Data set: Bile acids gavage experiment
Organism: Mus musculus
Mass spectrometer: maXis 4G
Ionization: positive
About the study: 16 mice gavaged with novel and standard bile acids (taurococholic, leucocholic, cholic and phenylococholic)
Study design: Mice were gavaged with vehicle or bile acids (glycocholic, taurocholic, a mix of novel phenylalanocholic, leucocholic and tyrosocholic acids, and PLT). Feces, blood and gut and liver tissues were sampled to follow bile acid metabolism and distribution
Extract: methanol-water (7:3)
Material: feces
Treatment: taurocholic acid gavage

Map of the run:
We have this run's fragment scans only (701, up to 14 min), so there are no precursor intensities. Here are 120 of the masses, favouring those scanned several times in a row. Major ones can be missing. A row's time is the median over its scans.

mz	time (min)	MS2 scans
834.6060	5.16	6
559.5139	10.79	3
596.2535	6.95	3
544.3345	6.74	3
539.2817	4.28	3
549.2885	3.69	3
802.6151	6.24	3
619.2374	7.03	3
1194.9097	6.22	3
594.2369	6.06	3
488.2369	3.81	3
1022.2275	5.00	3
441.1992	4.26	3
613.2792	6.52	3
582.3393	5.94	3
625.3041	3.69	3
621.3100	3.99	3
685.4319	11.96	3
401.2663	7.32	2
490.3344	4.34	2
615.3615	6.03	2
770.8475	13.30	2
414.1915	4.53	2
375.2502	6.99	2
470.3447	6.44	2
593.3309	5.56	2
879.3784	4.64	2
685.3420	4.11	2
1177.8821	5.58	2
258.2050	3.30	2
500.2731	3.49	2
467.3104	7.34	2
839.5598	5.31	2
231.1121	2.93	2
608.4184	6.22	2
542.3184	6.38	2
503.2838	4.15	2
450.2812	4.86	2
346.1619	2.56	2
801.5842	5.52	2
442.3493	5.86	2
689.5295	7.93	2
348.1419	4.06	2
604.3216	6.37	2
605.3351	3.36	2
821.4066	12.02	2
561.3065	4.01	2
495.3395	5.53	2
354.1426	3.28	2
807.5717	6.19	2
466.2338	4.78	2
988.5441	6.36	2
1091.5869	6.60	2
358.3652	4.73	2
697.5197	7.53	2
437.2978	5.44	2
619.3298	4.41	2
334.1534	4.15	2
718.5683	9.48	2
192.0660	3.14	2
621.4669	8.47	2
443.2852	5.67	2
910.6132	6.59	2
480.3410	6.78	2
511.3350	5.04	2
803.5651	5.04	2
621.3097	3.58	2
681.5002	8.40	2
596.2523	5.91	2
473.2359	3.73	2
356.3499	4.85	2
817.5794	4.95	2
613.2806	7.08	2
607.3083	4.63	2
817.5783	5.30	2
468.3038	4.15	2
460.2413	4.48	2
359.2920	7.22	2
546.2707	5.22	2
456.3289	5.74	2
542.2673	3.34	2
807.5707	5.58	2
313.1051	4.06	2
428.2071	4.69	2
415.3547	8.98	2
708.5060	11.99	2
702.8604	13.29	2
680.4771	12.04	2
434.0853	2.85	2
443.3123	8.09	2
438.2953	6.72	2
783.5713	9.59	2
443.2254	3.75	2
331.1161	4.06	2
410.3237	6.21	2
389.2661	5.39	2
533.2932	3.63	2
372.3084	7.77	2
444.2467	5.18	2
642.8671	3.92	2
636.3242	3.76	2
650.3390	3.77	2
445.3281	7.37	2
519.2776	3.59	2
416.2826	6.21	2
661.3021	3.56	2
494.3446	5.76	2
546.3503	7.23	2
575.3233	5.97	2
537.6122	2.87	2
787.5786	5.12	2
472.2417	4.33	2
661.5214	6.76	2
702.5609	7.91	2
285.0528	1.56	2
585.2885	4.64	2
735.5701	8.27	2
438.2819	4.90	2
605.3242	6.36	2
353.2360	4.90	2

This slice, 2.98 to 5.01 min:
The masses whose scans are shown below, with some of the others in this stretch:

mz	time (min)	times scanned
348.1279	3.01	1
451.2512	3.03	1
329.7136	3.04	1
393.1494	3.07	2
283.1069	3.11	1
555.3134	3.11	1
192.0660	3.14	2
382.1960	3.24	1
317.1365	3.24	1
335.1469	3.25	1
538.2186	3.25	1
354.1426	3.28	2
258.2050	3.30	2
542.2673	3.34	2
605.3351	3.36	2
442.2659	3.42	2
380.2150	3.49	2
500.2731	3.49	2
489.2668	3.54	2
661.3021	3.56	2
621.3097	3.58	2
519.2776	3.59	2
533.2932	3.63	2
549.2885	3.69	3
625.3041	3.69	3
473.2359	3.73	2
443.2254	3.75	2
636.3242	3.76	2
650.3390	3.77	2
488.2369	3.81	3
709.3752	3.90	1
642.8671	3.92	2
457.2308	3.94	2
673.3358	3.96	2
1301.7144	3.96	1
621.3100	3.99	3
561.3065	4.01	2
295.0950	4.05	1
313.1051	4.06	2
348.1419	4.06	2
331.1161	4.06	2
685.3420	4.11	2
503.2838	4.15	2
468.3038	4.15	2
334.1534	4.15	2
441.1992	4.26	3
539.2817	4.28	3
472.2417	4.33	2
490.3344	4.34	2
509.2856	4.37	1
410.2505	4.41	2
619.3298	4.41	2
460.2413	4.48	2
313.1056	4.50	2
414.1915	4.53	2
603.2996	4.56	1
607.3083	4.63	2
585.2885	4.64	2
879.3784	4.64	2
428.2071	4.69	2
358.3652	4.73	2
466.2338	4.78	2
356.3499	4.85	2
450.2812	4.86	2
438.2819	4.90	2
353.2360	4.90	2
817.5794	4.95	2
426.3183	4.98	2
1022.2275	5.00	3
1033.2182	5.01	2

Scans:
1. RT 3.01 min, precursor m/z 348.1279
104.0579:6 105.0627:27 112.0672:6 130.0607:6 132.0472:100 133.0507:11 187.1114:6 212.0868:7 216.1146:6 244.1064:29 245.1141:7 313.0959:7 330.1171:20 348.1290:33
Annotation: Best ion formula, uncertain: C15H18N5O5+. Another ion of the same compound would help confirm this. Much of the strong signal is not assigned to this ion.

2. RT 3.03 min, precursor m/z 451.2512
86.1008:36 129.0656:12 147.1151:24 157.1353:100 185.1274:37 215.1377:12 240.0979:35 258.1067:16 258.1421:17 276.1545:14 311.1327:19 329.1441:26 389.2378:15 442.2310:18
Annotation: Small ions: 129.0656 C5H9N2O2+. No formula scored well. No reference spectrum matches.

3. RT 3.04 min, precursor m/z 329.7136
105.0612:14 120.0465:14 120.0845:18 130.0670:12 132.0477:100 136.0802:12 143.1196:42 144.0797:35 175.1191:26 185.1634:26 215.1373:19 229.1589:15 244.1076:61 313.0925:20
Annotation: No formula scored well. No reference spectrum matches.

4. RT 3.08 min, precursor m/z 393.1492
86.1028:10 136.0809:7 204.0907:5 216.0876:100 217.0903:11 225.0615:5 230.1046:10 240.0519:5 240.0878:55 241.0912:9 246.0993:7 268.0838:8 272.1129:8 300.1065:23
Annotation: [M+H]+ of C16H20N6O6; best candidate, uncertain: COC(=O)NC(C(=O)OC)C(O)Cc1c(C)nc2n(C)c3nc[nH]c3c(=O)n12.
Ranked candidates for C16H20N6O6 [M+H]+:
COC(=O)NC(C(=O)OC)C(O)Cc1c(C)nc2n(C)c3nc[nH]c3c(=O)n12: 62%
COC(=O)NC(CC(O)c1c(C)nc2n(C)c3nc[nH]c3c(=O)n12)C(=O)OC (in silico): 3%
not listed: 35%

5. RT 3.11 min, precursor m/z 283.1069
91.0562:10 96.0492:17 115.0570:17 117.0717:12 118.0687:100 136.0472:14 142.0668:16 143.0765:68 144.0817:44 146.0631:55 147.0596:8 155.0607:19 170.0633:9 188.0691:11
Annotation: Fragments: 155.0607 C10H7N2+, 144.0817 C10H10N+. Best ion formula, uncertain: C16H15N2O3+. Much of the strong signal is not assigned to this ion.

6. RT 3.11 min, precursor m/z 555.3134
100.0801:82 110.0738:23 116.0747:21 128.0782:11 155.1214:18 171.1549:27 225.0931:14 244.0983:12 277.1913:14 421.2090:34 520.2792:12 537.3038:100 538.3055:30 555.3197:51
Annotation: Neutral losses: H2O to 537.3038, H2O + NH3 to 520.2792. No formula scored well. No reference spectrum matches.

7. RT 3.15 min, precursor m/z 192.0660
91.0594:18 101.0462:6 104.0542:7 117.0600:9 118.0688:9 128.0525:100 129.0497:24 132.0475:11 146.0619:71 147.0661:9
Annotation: Neutral losses: CH2O2 to 146.0619. Fragments: 132.0475 C5H10NOS+, 128.0525 C6H10NS+, 118.0688 C5H12NS+. [M+H]+ of C7H13NO3S; best candidate, uncertain: N-acetyl-dl-methionine, CSCCC(NC(C)=O)C(=O)O.

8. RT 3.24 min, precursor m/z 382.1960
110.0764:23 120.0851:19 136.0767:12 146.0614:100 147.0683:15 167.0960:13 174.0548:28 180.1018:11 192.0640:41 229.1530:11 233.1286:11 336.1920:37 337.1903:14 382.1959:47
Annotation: Neutral losses: CH2O2 to 336.1920. Small ions: 136.0767 C8H10NO+. No formula scored well. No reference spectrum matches.

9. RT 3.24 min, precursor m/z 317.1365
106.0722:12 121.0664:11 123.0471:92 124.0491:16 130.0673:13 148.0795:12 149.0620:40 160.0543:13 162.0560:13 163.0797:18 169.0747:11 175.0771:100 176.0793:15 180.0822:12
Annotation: Best ion formula, uncertain: C18H21O5+. This scan alone may not settle the call. Much of the strong signal is not assigned to this ion.

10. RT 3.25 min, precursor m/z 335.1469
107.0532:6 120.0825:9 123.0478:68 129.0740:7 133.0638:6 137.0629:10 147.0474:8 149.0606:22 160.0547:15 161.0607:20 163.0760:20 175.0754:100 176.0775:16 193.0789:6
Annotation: Likely formula C18H22O6 ([M+H]+, ion C18H23O6+). This scan alone may not settle the call.

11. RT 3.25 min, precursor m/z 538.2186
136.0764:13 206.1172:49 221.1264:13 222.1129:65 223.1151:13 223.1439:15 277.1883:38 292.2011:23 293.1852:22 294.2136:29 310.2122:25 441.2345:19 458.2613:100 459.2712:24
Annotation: Assigned ions: 310.2122 C16H28N3O3+, 292.2011 C16H26N3O2+, 222.1129 C12H16NO3+, 206.1172 C12H16NO2+. Likely formula C25H35N3O8S ([M+H]+, ion C25H36N3O8S+).

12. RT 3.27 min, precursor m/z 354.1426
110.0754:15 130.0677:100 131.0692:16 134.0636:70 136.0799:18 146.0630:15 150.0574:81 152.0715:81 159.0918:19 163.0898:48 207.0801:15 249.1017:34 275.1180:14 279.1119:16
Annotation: Neutral losses: C2H5NO2 to 279.1119. Best ion formula, uncertain: C19H20N3O4+. This scan alone may not settle the call. Much of the strong signal is not assigned to this ion.

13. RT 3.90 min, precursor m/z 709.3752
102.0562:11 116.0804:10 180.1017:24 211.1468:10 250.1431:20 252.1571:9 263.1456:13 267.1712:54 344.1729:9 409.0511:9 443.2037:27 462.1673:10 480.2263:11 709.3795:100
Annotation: Fragment formulas: 263.1456 C16H20FO2+, 102.0562 C4H8NO2+. C40H47F2N8O2+ fits the precursor's mass; [M+H]+ of C40H46F2N8O2. Structure not assigned.

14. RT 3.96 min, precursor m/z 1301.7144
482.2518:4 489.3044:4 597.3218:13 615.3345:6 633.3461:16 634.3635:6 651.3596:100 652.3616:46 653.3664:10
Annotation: Best ion formula, uncertain: C64H101N8O20+. Another ion of the same compound would help confirm this. Much of the strong signal is not assigned to this ion.

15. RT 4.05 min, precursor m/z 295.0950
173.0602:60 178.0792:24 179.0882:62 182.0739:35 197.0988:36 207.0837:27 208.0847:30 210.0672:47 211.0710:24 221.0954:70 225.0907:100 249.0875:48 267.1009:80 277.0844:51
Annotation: Ion formula C18H15O4+; adduct and structure open.

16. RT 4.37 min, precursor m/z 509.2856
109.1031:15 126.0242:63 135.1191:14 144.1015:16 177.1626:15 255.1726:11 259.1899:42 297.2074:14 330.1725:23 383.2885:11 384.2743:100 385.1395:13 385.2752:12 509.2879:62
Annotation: Likely formula C23H44N2O8S ([M+H]+, ion C23H45N2O8S+). This scan alone may not settle the call.
Ranked candidates for C23H44N2O8S [M+H]+:
C[N+](C)(C)CC(CC(=O)[O-])OC(=O)CCCCCCCCCCCCC(=O)NCCS(=O)(=O)O (in silico): 18%
not listed: 82%

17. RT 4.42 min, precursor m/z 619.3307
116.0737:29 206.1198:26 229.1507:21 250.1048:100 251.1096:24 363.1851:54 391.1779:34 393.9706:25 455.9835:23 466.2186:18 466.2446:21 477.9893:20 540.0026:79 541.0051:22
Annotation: Best ion formula, uncertain: C31H47N4O9+. This scan alone may not settle the call.

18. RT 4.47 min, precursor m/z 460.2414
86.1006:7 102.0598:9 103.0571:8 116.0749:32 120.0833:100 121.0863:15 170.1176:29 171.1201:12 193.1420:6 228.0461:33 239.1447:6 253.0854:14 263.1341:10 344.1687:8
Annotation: Assigned ions: 253.0854 C16H13O3+, 239.1447 C17H19O+, 170.1176 C9H16NO2+. Best ion formula, uncertain: C24H34N3O6+. Much of the strong signal is not assigned to this ion.

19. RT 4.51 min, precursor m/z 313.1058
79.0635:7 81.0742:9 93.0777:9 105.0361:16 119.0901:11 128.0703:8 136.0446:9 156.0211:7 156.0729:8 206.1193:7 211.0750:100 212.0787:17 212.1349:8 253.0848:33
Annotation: Peaks explained: 253.0848 C16H13O3+, 211.0750 C14H11O2+. Likely formula C18H16O5 ([M+H]+, ion C18H17O5+).

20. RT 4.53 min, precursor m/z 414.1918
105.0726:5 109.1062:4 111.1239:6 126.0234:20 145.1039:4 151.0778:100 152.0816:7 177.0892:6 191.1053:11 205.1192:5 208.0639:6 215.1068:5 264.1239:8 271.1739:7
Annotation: Best ion formula, uncertain: C20H32NO6S+.

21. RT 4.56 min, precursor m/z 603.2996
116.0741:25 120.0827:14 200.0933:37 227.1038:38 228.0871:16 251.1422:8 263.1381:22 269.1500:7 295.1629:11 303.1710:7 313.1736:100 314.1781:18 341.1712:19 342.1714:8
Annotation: Likely formula C30H42N4O9 ([M+H]+, ion C30H43N4O9+).

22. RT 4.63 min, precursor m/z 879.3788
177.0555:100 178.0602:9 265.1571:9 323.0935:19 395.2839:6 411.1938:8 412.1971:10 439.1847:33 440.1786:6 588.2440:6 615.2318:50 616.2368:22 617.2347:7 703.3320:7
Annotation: Likely formula C48H54N4O12 ([M+H]+, ion C48H55N4O12+).

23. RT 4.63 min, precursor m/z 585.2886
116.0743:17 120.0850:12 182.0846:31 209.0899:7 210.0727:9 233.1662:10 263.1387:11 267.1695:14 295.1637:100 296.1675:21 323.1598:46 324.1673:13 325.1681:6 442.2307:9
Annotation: Assigned ions: 323.1598 C16H23N2O5+, 267.1695 C14H23N2O3+. Best ion formula, uncertain: C30H41N4O8+.

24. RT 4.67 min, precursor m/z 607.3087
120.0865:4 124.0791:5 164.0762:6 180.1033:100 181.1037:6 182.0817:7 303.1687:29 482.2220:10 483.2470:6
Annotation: Likely formula C33H42N4O7 ([M+H]+, ion C33H43N4O7+). Likely class: Tetrapyrroles and derivatives.

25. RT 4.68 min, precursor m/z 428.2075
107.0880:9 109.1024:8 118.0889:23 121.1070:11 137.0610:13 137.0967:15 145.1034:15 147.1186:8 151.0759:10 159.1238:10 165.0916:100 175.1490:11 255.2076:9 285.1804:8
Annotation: Best ion formula, uncertain: C21H34NO6S+.

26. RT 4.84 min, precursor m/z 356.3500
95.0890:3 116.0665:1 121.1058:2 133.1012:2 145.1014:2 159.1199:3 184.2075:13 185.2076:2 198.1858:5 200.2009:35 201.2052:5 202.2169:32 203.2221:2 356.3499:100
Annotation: Ion formula C22H46NO2+; adduct and structure open.

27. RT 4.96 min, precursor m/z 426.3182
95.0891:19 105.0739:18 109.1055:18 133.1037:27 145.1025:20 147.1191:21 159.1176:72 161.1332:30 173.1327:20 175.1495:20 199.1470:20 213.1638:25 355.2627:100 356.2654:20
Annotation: Assigned ions: 355.2627 C24H35O2+, 213.1638 C16H21+, 161.1332 C12H17+, 159.1176 C12H15+. Ion formula C24H44NO5+; adduct and structure open. Likely class: Steroids and steroid derivatives.

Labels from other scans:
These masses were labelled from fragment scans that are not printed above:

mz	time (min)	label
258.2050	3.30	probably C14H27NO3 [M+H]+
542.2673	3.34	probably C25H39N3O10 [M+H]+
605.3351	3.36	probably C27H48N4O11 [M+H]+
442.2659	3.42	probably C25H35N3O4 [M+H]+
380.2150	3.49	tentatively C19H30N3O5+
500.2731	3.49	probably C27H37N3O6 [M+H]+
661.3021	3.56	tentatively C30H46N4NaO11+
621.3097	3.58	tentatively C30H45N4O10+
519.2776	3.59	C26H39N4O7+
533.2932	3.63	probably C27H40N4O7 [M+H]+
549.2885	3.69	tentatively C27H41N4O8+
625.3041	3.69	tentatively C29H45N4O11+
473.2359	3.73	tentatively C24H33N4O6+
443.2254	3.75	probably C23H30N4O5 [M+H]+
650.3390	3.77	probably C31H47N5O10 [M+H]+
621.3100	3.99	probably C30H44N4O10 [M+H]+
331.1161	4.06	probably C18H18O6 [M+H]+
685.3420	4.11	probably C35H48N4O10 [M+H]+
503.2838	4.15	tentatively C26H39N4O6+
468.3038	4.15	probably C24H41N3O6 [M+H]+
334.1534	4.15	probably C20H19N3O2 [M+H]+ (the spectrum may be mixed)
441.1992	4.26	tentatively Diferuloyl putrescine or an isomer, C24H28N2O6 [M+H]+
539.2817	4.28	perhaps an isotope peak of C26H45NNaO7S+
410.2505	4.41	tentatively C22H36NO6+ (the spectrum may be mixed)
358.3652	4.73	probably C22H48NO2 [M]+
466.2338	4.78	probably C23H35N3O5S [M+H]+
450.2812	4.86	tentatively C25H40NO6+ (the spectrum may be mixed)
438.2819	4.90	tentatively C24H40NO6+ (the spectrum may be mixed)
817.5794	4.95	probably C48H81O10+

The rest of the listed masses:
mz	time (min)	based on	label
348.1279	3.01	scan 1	tentatively C15H18N5O5+ (the spectrum may be mixed)
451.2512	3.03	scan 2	no label
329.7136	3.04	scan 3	no label
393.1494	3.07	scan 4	tentatively COC(=O)NC(C(=O)OC)C(O)Cc1c(C)nc2n(C)c3nc[nH]c3c(=O)n12, C16H20N6O6 [M+H]+
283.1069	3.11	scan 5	tentatively C16H15N2O3+ (the spectrum may be mixed)
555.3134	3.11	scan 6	no label
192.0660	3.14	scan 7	tentatively N-acetyl-dl-methionine, C7H13NO3S [M+H]+
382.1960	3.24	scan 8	no label
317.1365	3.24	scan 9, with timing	probably [M+H-H2O]+ of the molecule that gives 335.1469 (C18H22O6)
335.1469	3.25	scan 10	probably C18H22O6 [M+H]+
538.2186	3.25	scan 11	probably C25H35N3O8S [M+H]+
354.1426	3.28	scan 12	tentatively C19H20N3O4+ (the spectrum may be mixed)
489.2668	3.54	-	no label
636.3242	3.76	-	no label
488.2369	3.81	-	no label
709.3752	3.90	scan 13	probably C40H46F2N8O2 [M+H]+
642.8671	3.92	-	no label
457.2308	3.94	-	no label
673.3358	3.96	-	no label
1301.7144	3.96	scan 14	tentatively C64H101N8O20+ (the spectrum may be mixed)
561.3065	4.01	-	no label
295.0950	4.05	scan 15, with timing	probably [M+H-2H2O]+ of the molecule that gives 331.1161 (C18H18O6)
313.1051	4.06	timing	probably [M+H-H2O]+ of the molecule that gives 331.1161 (C18H18O6)
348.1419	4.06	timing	probably [M+NH4]+ of the molecule that gives 331.1161 (C18H18O6)
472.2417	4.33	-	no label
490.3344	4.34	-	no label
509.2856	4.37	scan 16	probably C23H44N2O8S [M+H]+
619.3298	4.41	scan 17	tentatively C31H47N4O9+
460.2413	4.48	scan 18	tentatively C24H34N3O6+ (the spectrum may be mixed)
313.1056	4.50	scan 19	probably C18H16O5 [M+H]+
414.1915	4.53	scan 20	tentatively C20H32NO6S+
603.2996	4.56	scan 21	probably C30H42N4O9 [M+H]+
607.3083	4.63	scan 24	probably C33H42N4O7 [M+H]+
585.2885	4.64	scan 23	tentatively C30H41N4O8+
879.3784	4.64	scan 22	probably C48H54N4O12 [M+H]+
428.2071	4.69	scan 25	tentatively C21H34NO6S+
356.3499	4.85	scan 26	C22H46NO2+
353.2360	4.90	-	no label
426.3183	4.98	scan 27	C24H44NO5+
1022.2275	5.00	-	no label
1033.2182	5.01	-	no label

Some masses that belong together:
- At 3.25 min, 2 masses probably come from one molecule, C18H22O6: 335.1469 [M+H]+ and 317.1365 [M+H-H2O]+.
- At 4.06 min, 4 masses probably come from one molecule, C18H18O6: 331.1161 [M+H]+, 348.1419 [M+NH4]+, 313.1051 [M+H-H2O]+ and 295.0950 [M+H-2H2O]+.